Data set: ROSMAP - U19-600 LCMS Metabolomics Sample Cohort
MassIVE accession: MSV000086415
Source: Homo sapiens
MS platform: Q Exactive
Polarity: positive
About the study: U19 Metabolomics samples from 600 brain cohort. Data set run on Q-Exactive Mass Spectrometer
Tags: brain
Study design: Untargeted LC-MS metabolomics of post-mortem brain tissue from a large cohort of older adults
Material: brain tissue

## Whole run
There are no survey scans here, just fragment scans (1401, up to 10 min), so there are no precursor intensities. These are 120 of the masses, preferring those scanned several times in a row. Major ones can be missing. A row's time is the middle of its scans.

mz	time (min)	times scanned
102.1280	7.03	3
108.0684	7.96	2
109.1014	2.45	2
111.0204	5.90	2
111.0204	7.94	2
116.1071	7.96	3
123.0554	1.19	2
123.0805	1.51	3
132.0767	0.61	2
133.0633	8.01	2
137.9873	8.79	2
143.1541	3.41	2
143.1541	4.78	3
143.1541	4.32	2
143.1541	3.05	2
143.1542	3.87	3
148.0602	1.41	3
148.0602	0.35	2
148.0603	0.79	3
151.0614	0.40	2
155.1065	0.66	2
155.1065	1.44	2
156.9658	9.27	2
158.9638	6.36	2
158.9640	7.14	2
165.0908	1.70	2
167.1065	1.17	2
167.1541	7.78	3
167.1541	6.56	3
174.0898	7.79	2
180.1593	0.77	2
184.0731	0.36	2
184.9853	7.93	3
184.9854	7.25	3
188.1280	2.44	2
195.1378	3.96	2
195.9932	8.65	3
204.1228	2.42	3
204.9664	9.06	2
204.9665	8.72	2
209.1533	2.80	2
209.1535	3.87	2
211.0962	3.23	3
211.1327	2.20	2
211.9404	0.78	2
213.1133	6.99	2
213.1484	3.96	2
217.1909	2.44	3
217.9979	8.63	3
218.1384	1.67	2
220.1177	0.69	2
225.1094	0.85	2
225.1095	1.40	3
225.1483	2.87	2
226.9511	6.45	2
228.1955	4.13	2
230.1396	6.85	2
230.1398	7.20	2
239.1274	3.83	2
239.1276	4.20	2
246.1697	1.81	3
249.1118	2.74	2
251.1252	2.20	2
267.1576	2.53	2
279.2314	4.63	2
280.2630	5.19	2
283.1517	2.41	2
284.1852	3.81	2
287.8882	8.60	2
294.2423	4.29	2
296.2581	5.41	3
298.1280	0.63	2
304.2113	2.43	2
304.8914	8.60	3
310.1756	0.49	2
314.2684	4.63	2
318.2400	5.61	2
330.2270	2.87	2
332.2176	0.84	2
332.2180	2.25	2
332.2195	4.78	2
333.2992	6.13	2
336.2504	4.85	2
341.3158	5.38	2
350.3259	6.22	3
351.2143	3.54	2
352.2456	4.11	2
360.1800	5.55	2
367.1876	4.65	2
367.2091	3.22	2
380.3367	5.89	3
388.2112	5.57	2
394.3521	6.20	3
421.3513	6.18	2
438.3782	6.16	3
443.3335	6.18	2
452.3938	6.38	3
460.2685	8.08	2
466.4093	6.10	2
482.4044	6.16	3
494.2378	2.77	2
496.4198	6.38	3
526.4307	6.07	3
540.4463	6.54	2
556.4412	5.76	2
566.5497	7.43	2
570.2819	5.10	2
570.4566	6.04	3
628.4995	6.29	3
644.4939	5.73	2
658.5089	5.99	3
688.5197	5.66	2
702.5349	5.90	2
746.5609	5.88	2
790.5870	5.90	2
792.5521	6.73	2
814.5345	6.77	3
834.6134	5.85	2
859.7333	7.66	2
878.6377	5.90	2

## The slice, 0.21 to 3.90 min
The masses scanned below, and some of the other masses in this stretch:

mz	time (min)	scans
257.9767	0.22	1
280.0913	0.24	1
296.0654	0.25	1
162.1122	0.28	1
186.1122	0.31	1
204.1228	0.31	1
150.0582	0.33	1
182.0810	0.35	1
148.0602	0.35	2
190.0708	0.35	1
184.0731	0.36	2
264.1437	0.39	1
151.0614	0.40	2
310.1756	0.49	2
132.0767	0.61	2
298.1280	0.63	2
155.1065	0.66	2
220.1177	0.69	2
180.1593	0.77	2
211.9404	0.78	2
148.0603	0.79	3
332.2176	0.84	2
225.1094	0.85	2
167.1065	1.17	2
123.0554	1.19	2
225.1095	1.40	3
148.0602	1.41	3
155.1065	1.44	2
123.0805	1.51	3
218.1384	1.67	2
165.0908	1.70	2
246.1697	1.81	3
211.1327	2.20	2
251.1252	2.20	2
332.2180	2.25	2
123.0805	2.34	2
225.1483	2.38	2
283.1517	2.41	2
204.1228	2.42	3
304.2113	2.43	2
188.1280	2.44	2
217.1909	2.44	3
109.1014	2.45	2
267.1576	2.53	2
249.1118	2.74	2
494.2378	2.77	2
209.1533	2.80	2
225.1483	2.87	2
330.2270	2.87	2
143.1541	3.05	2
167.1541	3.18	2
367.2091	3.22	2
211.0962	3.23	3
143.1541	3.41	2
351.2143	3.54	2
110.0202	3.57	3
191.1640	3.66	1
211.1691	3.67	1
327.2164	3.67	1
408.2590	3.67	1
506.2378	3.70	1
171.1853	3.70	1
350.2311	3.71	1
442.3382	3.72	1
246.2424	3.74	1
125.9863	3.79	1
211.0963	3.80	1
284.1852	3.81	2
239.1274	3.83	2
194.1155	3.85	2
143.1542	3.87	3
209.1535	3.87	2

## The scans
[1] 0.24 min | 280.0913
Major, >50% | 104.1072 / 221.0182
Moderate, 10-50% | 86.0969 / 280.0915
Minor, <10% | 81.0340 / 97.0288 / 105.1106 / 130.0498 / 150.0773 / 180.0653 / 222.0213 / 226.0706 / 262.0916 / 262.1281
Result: C8H20NO6P, seen as [M+Na]+; assigned to Glycero-3-phosphocholine, C[N+](C)(C)CCOP(=O)([O-])OCC(O)CO. (p = 0.96). Class: Glycerophospholipids.
Peak formulas, by exact mass: 280.0915 C8H20NNaO6P+ precursor | 221.0182 C5H11NaO6P+ from *CCOP(=O)([O-])OCC(O)CO | 104.1072 C5H14NO+ choline | 86.0969 C5H12N+
Ranked candidates for C8H20NO6P [M+Na]+: Glycero-3-phosphocholine, C[N+](C)(C)CCOP(=O)([O-])OCC(O)CO: 0.96 | none of these: 0.04

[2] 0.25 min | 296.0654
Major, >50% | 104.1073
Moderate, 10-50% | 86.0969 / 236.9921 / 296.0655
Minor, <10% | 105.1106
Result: Appears at about the same time as scan 1, and the two masses fit one molecule, C8H20NO6P, as [M+Na]+ there and [M+K]+ here. C8H20NO6P, seen as [M+K]+; assigned to Glycero-3-phosphocholine, C[N+](C)(C)CCOP(=O)([O-])OCC(O)CO. (p = 0.95). Class: Glycerophospholipids.
Peak formulas, by exact mass: 296.0655 C8H20KNO6P+ precursor | 236.9921 C5H11KO6P+ from *CCOP(=O)([O-])OCC(O)CO | 104.1073 C5H14NO+ choline | 86.0969 C5H12N+
Ranked candidates for C8H20NO6P [M+K]+: Glycero-3-phosphocholine, C[N+](C)(C)CCOP(=O)([O-])OCC(O)CO: 0.95 | none of these: 0.05

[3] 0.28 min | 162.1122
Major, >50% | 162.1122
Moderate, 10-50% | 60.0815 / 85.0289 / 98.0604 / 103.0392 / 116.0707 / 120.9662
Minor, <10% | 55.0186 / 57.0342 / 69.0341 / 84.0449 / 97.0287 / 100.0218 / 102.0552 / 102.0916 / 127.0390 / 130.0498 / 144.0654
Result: Composition C7H16NO3+; not identified further. (p = 1.00).
Peak formulas, by exact mass: 162.1122 C7H16NO3+ precursor | 116.0707 C5H10NO2+ (loss of C2H6O) | 103.0392 C4H7O3+ (loss of C3H9N) | 102.0916 C5H12NO+ (loss of C2H4O2) | 102.0552 C4H8NO2+ (loss of C3H8O) | 98.0604 C5H8NO+ | 85.0289 C4H5O2+ | 84.0449 C4H6NO+ | 69.0341 C4H5O+ | 60.0815 C3H10N+ | 57.0342 C3H5O+ | 55.0186 C3H3O+

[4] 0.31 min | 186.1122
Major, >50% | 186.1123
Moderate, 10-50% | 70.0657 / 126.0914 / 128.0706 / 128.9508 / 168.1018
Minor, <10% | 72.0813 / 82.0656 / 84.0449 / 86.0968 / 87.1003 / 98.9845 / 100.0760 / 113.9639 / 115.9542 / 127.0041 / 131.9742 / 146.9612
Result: Composition C9H16NO3+; not identified further. (p = 0.99).
Peak formulas, by exact mass: 186.1123 C9H16NO3+ precursor | 168.1018 C9H14NO2+ (loss of H2O) | 128.0706 C6H10NO2+ (loss of C3H6O) | 126.0914 C7H12NO+ (loss of C2H4O2) | 100.0760 C5H10NO+ (loss of C4H6O2) | 86.0968 C5H12N+ | 84.0449 C4H6NO+ | 82.0656 C5H8N+ | 72.0813 C4H10N+ | 70.0657 C4H8N+
Ranked candidates for C9H15NO3 [M+H]+: CC(=O)CCN1CCCC1C(=O)O (in silico): 0.07 | CC(=O)CC(C)NC1CCOC1=O (in silico): 0.03 | none of these: 0.90

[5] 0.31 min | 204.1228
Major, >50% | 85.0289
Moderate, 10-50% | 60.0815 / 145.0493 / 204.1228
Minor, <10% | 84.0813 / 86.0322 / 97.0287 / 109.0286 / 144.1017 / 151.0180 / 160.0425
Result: Level 2: Acetylcarnitine | C9H18NO4 | [M]+ | CC(=O)OC(CC(=O)O)C[N+](C)(C)C In shorthand, CAR 2:0. (Lipids and lipid-like molecules / Fatty Acyls).
Peak formulas, by exact mass: 204.1228 C9H18NO4+ precursor | 145.0493 C6H9O4+ from *CC(CC(=O)O)OC(C)=O | 144.1017 C7H14NO2+ (loss of C2H4O2) | 85.0289 C4H5O2+ acylcarnitine marker | 60.0815 C3H10N+ protonated trimethylamine

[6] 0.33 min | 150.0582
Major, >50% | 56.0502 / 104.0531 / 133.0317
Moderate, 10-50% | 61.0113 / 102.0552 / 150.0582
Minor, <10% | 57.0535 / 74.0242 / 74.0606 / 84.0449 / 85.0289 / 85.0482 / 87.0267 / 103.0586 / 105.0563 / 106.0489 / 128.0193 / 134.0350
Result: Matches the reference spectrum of Methionine. Formula C5H11NO2S, ion [M+H]+, structure CSCCC(N)C(=O)O. Compound class: Organic acids and derivatives / Carboxylic acids and derivatives.
Peak formulas, by exact mass: 150.0582 C5H12NO2S+ precursor | 133.0317 C5H9O2S+ (loss of NH3) | 104.0531 C4H10NS+ (loss of CH2O2) | 102.0552 C4H8NO2+ (loss of CH4S) | 87.0267 C4H7S+ (loss of CH5NO2) | 85.0289 C4H5O2+ | 84.0449 C4H6NO+ | 74.0606 C3H8NO+ (loss of C2H4OS) | 74.0242 C2H4NO2+ (loss of C3H8S) | 61.0113 C2H5S+ (loss of C3H7NO2) | 56.0502 C3H6N+ (loss of C2H6O2S)

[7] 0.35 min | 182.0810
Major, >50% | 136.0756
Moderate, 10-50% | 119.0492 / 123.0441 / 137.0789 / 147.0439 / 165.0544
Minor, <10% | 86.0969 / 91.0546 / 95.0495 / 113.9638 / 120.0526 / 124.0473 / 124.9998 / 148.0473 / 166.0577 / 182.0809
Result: [M+H]+, C9H11NO3, NC(Cc1ccc(O)cc1)C(=O)O, Tyrosine [level 2]. Belongs to Carboxylic acids and derivatives.
Peak formulas, by exact mass: 182.0809 C9H12NO3+ precursor | 165.0544 C9H9O3+ (loss of NH3) | 147.0439 C9H7O2+ (loss of H2O + NH3) | 136.0756 C8H10NO+ (loss of CH2O2) | 123.0441 C7H7O2+ (loss of C2H5NO) | 119.0492 C8H7O+ (loss of CH5NO2) | 95.0495 C6H7O+ (loss of C3H5NO2) | 91.0546 C7H7+ (loss of C2H5NO3)

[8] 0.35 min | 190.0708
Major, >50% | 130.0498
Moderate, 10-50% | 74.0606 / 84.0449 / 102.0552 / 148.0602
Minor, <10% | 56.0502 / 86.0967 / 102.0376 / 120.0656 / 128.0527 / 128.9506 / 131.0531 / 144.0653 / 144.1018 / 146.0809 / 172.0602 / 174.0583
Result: Neutral formula C7H11NO5 ([M+H]+); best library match N-acetyl-dl-glutamic acid, SMILES CC(O)=NC(CCC(=O)O)C(=O)O. Compound class: Organic acids and derivatives > Carboxylic acids and derivatives.
Peak formulas, by exact mass: 172.0602 C7H10NO4+ (loss of H2O) | 148.0602 C5H10NO4+ (loss of C2H2O) | 144.0653 C6H10NO3+ (loss of CH2O2) | 130.0498 C5H8NO3+ from *CC(N=C(C)O)C(=O)O | 102.0552 C4H8NO2+ (loss of C3H4O3) | 84.0449 C4H6NO+ | 56.0502 C3H6N+

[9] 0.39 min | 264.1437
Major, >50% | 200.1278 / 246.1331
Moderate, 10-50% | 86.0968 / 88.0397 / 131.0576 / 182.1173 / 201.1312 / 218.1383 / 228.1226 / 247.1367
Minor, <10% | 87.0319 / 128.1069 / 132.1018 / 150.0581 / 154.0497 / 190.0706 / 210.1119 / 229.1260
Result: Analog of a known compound (CC(C)CC(NC(C=O)C(O)C(O)C(O)CO)C(=O)O); mass difference -30.0106, -CH2O. That gives C11H21NO6 ([M+H]+). Treat the relationship as a lead only.
Peak formulas, by exact mass: 246.1331 C11H20NO5+ (loss of H2O) | 228.1226 C11H18NO4+ (loss of 2 H2O) | 218.1383 C10H20NO4+ (loss of CH2O2) | 210.1119 C11H16NO3+ (loss of 3 H2O) | 200.1278 C10H18NO3+ (loss of CH2O2 + H2O) | 190.0706 C7H12NO5+ (loss of C4H10O) | 182.1173 C10H16NO2+ | 132.1018 C6H14NO2+ | 128.1069 C7H14NO+ | 88.0397 C3H6NO2+ | 86.0968 C5H12N+

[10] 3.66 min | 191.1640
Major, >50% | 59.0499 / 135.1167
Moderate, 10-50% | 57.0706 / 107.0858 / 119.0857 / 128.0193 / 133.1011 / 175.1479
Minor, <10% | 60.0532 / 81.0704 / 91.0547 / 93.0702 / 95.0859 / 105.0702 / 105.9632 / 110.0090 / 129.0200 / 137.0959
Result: C10H23O3+; most likely C10H22O3 as [M+H]+. No structure assigned.

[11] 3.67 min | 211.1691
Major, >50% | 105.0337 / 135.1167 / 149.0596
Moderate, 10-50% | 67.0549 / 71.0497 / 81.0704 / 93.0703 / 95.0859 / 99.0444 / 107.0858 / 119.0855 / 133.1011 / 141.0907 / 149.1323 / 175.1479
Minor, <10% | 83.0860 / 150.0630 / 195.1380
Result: C13H23O2+; most likely C13H22O2 as [M+H]+. No structure assigned. (p = 0.97).
Peak formulas, by exact mass: 195.1380 C12H19O2+ (loss of CH4) | 175.1479 C13H19+ (loss of 2 H2O) | 149.1323 C11H17+ (loss of C2H6O2) | 141.0907 C8H13O2+ (loss of C5H10) | 135.1167 C10H15+ (loss of C3H8O2) | 133.1011 C10H13+ | 107.0858 C8H11+ | 99.0444 C5H7O2+ | 95.0859 C7H11+ | 93.0703 C7H9+ | 83.0860 C6H11+ | 81.0704 C6H9+ | 71.0497 C4H7O+ | 67.0549 C5H7+

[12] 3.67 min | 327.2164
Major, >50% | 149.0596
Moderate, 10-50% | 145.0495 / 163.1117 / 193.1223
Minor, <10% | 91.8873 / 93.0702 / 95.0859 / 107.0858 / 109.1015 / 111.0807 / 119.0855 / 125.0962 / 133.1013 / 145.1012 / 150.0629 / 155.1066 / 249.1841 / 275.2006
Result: Best ion formula, uncertain: C18H31O5+. (p = 0.78).
Peak formulas, by exact mass: 193.1223 C12H17O2+ | 163.1117 C11H15O+ | 155.1066 C9H15O2+ | 149.0596 C9H9O2+ | 145.1012 C11H13+ | 145.0495 C6H9O4+ | 133.1013 C10H13+ | 125.0962 C8H13O+ | 119.0855 C9H11+ | 111.0807 C7H11O+ | 109.1015 C8H13+ | 107.0858 C8H11+ | 95.0859 C7H11+ | 93.0702 C7H9+

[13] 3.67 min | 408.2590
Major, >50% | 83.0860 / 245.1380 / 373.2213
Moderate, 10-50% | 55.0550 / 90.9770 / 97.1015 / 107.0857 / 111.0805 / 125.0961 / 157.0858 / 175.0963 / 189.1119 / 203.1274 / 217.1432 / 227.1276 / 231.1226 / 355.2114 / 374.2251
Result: C19H38NO8+; most likely C19H34O8 as [M+NH4]+. No structure assigned. (p = 0.98).
Peak formulas, by exact mass: 355.2114 C19H31O6+ (loss of 2 H2O + NH3) | 245.1380 C12H21O5+ | 231.1226 C11H19O5+ | 217.1432 C11H21O4+ | 203.1274 C10H19O4+ | 189.1119 C9H17O4+ | 175.0963 C8H15O4+ | 157.0858 C8H13O3+ | 125.0961 C8H13O+ | 111.0805 C7H11O+ | 107.0857 C8H11+ | 97.1015 C7H13+ | 83.0860 C6H11+ | 55.0550 C4H7+

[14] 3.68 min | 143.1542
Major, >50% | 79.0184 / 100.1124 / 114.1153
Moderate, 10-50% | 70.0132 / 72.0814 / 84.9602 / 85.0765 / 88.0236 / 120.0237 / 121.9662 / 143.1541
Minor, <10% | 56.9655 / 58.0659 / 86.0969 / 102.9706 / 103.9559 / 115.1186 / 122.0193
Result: C8H19N2+; most likely C8H18N2 as [M+H]+. No structure assigned. (p = 0.81).
Peak formulas, by exact mass: 143.1541 C8H19N2+ precursor | 100.1124 C6H14N+ (loss of C2H5N) | 86.0969 C5H12N+ (loss of C3H7N) | 85.0765 C4H9N2+ (loss of C4H10) | 72.0814 C4H10N+ (loss of C4H9N) | 58.0659 C3H8N+ (loss of C5H11N)

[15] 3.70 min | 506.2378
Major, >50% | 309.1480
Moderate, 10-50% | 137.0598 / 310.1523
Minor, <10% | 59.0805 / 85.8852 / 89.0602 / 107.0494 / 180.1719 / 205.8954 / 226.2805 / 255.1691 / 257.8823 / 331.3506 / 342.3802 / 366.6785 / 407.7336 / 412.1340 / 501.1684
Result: Best ion formula, uncertain: C26H36NO9+. (p = 0.69).
Peak formulas, by exact mass: 309.1480 C20H21O3+ | 137.0598 C8H9O2+ | 107.0494 C7H7O+ | 89.0602 C4H9O2+

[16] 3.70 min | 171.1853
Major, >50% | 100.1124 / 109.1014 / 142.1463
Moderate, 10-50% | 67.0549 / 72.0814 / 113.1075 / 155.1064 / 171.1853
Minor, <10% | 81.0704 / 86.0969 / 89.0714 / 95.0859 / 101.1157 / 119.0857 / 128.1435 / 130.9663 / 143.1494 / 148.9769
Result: C10H23N2+; most likely C10H22N2 as [M+H]+. No structure assigned. (p = 0.84).
Peak formulas, by exact mass: 171.1853 C10H23N2+ precursor | 128.1435 C8H18N+ (loss of C2H5N) | 113.1075 C6H13N2+ (loss of C4H10) | 100.1124 C6H14N+ (loss of C4H9N) | 86.0969 C5H12N+ (loss of C5H11N) | 81.0704 C6H9+ | 72.0814 C4H10N+ (loss of C6H13N) | 67.0549 C5H7+

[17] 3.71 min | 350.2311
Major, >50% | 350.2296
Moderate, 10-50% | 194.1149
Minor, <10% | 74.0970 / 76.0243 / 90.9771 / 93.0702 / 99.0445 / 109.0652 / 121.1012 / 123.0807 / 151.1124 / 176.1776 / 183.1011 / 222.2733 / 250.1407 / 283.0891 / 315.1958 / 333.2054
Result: Best ion formula, uncertain: C18H33NNaO4+. A better scan would help confirm this. (p = 0.78).
Peak formulas, by exact mass: 350.2296 C18H33NNaO4+ precursor | 250.1407 C12H21NNaO3+ | 194.1149 C9H17NNaO2+ | 183.1011 C10H15O3+ | 151.1124 C10H15O+ | 123.0807 C8H11O+ | 121.1012 C9H13+ | 109.0652 C7H9O+ | 99.0445 C5H7O2+ | 93.0702 C7H9+ | 74.0970 C4H12N+

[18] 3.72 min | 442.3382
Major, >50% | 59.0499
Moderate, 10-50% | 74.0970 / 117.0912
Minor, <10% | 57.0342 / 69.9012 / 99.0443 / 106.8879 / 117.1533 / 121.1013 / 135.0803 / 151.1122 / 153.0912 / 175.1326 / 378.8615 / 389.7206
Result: Likely PPG (7), CC(O)COC(C)COC(C)COC(C)COC(C)COC(C)COC(C)CO (C21H44O8, [M+NH4]+). (p = 0.82).
Peak formulas, by exact mass: 175.1326 C9H19O3+ | 153.0912 C9H13O2+ | 151.1122 C10H15O+ | 135.0803 C9H11O+ | 121.1013 C9H13+ | 117.0912 C6H13O2+ | 99.0443 C5H7O2+ | 59.0499 C3H7O+ | 57.0342 C3H5O+
Ranked candidates for C21H44O8 [M+NH4]+: PPG (7), CC(O)COC(C)COC(C)COC(C)COC(C)COC(C)COC(C)CO: 0.82 | none of these: 0.18

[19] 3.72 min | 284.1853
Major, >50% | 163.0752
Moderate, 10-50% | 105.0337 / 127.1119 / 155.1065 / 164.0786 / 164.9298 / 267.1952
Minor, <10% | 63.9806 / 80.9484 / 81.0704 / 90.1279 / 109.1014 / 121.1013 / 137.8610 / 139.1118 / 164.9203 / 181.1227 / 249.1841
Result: C15H26NO4+; most likely C15H22O4 as [M+NH4]+. No structure assigned. Some main peaks are unassigned, so the spectrum may be mixed.

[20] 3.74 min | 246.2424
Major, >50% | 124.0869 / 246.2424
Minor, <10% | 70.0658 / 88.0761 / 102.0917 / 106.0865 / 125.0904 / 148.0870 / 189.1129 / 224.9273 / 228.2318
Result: Composition C14H32NO2+; not identified further.

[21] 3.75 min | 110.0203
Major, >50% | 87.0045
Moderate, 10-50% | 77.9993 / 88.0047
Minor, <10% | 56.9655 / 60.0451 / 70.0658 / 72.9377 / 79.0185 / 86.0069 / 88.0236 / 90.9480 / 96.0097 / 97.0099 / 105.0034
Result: Reads as inorganic or metal-containing ion. A better scan would help confirm this. (p = 0.89)

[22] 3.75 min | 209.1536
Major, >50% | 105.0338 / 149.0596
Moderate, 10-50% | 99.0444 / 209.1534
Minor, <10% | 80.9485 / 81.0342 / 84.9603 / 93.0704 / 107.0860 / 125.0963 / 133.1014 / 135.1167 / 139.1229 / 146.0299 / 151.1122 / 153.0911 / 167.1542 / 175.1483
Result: Best ion formula, uncertain: C13H21O2+. Some main peaks are unassigned, so the spectrum may be mixed.

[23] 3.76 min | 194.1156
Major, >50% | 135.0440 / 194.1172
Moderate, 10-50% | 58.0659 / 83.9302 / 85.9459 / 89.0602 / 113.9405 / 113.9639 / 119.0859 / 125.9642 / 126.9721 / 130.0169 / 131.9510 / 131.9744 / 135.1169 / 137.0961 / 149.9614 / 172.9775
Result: Reads as inorganic or metal-containing ion. A better scan would help confirm this. (p = 0.78)

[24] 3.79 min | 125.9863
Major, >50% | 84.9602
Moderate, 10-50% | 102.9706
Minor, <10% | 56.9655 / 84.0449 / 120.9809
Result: Likely calcium adduct ion: CaC3H4NO2+. (p = 0.65)

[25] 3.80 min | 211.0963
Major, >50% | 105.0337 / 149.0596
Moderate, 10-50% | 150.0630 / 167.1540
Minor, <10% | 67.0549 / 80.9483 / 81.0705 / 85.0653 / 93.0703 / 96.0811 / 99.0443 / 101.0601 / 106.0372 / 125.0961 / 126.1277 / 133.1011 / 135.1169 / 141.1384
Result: C11H15O4+; most likely C11H14O4 as [M+H]+. No structure assigned. (p = 0.83).
Peak formulas, by exact mass: 149.0596 C9H9O2+ (loss of C2H6O2) | 133.1011 C10H13+ (loss of CH2O4) | 125.0961 C8H13O+ (loss of C3H2O3) | 105.0337 C7H5O+ | 101.0601 C5H9O2+ | 99.0443 C5H7O2+ | 93.0703 C7H9+ | 85.0653 C5H9O+ | 81.0705 C6H9+ | 67.0549 C5H7+
Ranked candidates for C11H14O4 [M+H]+: 2-(2-Hydroxyethoxy)ethyl benzoate, O=C(OCCOCCO)c1ccccc1: 0.21 | none of these: 0.79

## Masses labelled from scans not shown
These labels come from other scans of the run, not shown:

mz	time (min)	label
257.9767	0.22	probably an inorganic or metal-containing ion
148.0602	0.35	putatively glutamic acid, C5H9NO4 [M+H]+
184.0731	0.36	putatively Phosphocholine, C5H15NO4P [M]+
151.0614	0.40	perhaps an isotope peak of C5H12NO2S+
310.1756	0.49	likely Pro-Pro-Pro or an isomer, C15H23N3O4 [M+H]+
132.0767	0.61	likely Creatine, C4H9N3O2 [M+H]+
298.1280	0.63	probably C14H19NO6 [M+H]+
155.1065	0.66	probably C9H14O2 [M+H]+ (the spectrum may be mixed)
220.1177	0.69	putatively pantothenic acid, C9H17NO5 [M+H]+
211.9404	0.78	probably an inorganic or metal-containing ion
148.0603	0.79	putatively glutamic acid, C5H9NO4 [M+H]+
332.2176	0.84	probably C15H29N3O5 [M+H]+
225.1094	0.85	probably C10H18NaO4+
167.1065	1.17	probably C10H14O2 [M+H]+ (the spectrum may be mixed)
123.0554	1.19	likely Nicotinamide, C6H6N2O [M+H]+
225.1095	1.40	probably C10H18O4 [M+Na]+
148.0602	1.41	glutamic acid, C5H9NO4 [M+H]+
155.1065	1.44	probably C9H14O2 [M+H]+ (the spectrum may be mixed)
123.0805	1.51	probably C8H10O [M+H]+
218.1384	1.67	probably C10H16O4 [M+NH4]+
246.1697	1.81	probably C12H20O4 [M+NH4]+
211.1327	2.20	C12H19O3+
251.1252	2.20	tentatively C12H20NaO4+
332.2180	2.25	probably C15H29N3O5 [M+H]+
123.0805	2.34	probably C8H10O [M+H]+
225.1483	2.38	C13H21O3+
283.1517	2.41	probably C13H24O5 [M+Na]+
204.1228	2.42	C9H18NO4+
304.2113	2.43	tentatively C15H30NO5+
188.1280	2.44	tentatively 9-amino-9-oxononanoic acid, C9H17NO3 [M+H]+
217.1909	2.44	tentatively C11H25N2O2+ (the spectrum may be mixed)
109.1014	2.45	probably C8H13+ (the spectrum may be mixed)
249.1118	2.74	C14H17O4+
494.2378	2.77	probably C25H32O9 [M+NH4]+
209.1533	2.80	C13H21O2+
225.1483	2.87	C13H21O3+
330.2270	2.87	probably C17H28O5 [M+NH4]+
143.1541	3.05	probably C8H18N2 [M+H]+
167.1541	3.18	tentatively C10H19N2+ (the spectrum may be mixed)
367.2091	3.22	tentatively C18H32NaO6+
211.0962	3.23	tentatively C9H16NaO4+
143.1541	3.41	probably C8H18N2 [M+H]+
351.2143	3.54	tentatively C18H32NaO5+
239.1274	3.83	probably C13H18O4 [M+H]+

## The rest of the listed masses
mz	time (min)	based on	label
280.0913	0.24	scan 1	Glycero-3-phosphocholine, C8H20NO6P [M+Na]+
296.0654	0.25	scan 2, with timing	probably [M+K]+ of the molecule that gives 280.0913 (Glycero-3-phosphocholine)
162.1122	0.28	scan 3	C7H16NO3+
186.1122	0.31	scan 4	C9H16NO3+
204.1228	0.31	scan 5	putatively Acetylcarnitine, C9H18NO4 [M]+
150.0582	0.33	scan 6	putatively Methionine, C5H11NO2S [M+H]+
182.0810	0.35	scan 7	putatively Tyrosine, C9H11NO3 [M+H]+
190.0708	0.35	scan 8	putatively N-acetyl-dl-glutamic acid, C7H11NO5 [M+H]+
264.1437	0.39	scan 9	probably C11H21NO6 [M+H]+
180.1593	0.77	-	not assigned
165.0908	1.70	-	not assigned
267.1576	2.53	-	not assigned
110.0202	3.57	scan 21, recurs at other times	probably an inorganic or metal-containing ion (perhaps background, or a peak's tail)
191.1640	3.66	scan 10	probably C10H22O3 [M+H]+
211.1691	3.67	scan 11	probably C13H22O2 [M+H]+
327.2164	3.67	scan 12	tentatively C18H31O5+
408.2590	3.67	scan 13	probably C19H34O8 [M+NH4]+
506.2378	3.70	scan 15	tentatively C26H36NO9+
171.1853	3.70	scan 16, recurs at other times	probably C10H22N2 [M+H]+ (perhaps background, or a peak's tail)
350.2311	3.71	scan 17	tentatively C18H33NNaO4+
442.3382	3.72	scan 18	likely PPG (7), C21H44O8 [M+NH4]+, usually a lab contaminant
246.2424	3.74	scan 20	probably C14H32NO2+
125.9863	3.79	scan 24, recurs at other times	probably a calcium adduct ion (perhaps background, or a peak's tail)
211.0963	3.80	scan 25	probably C11H14O4 [M+H]+
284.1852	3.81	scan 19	probably C15H22O4 [M+NH4]+ (the spectrum may be mixed)
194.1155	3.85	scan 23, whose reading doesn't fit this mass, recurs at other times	not assigned (perhaps background, or a peak's tail)
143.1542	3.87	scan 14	probably C8H18N2 [M+H]+
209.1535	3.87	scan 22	tentatively C13H21O2+ (the spectrum may be mixed)

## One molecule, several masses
- At 0.24 min, 2 masses probably come from one molecule, Glycero-3-phosphocholine (C8H20NO6P): 280.0913 [M+Na]+ and 296.0654 [M+K]+.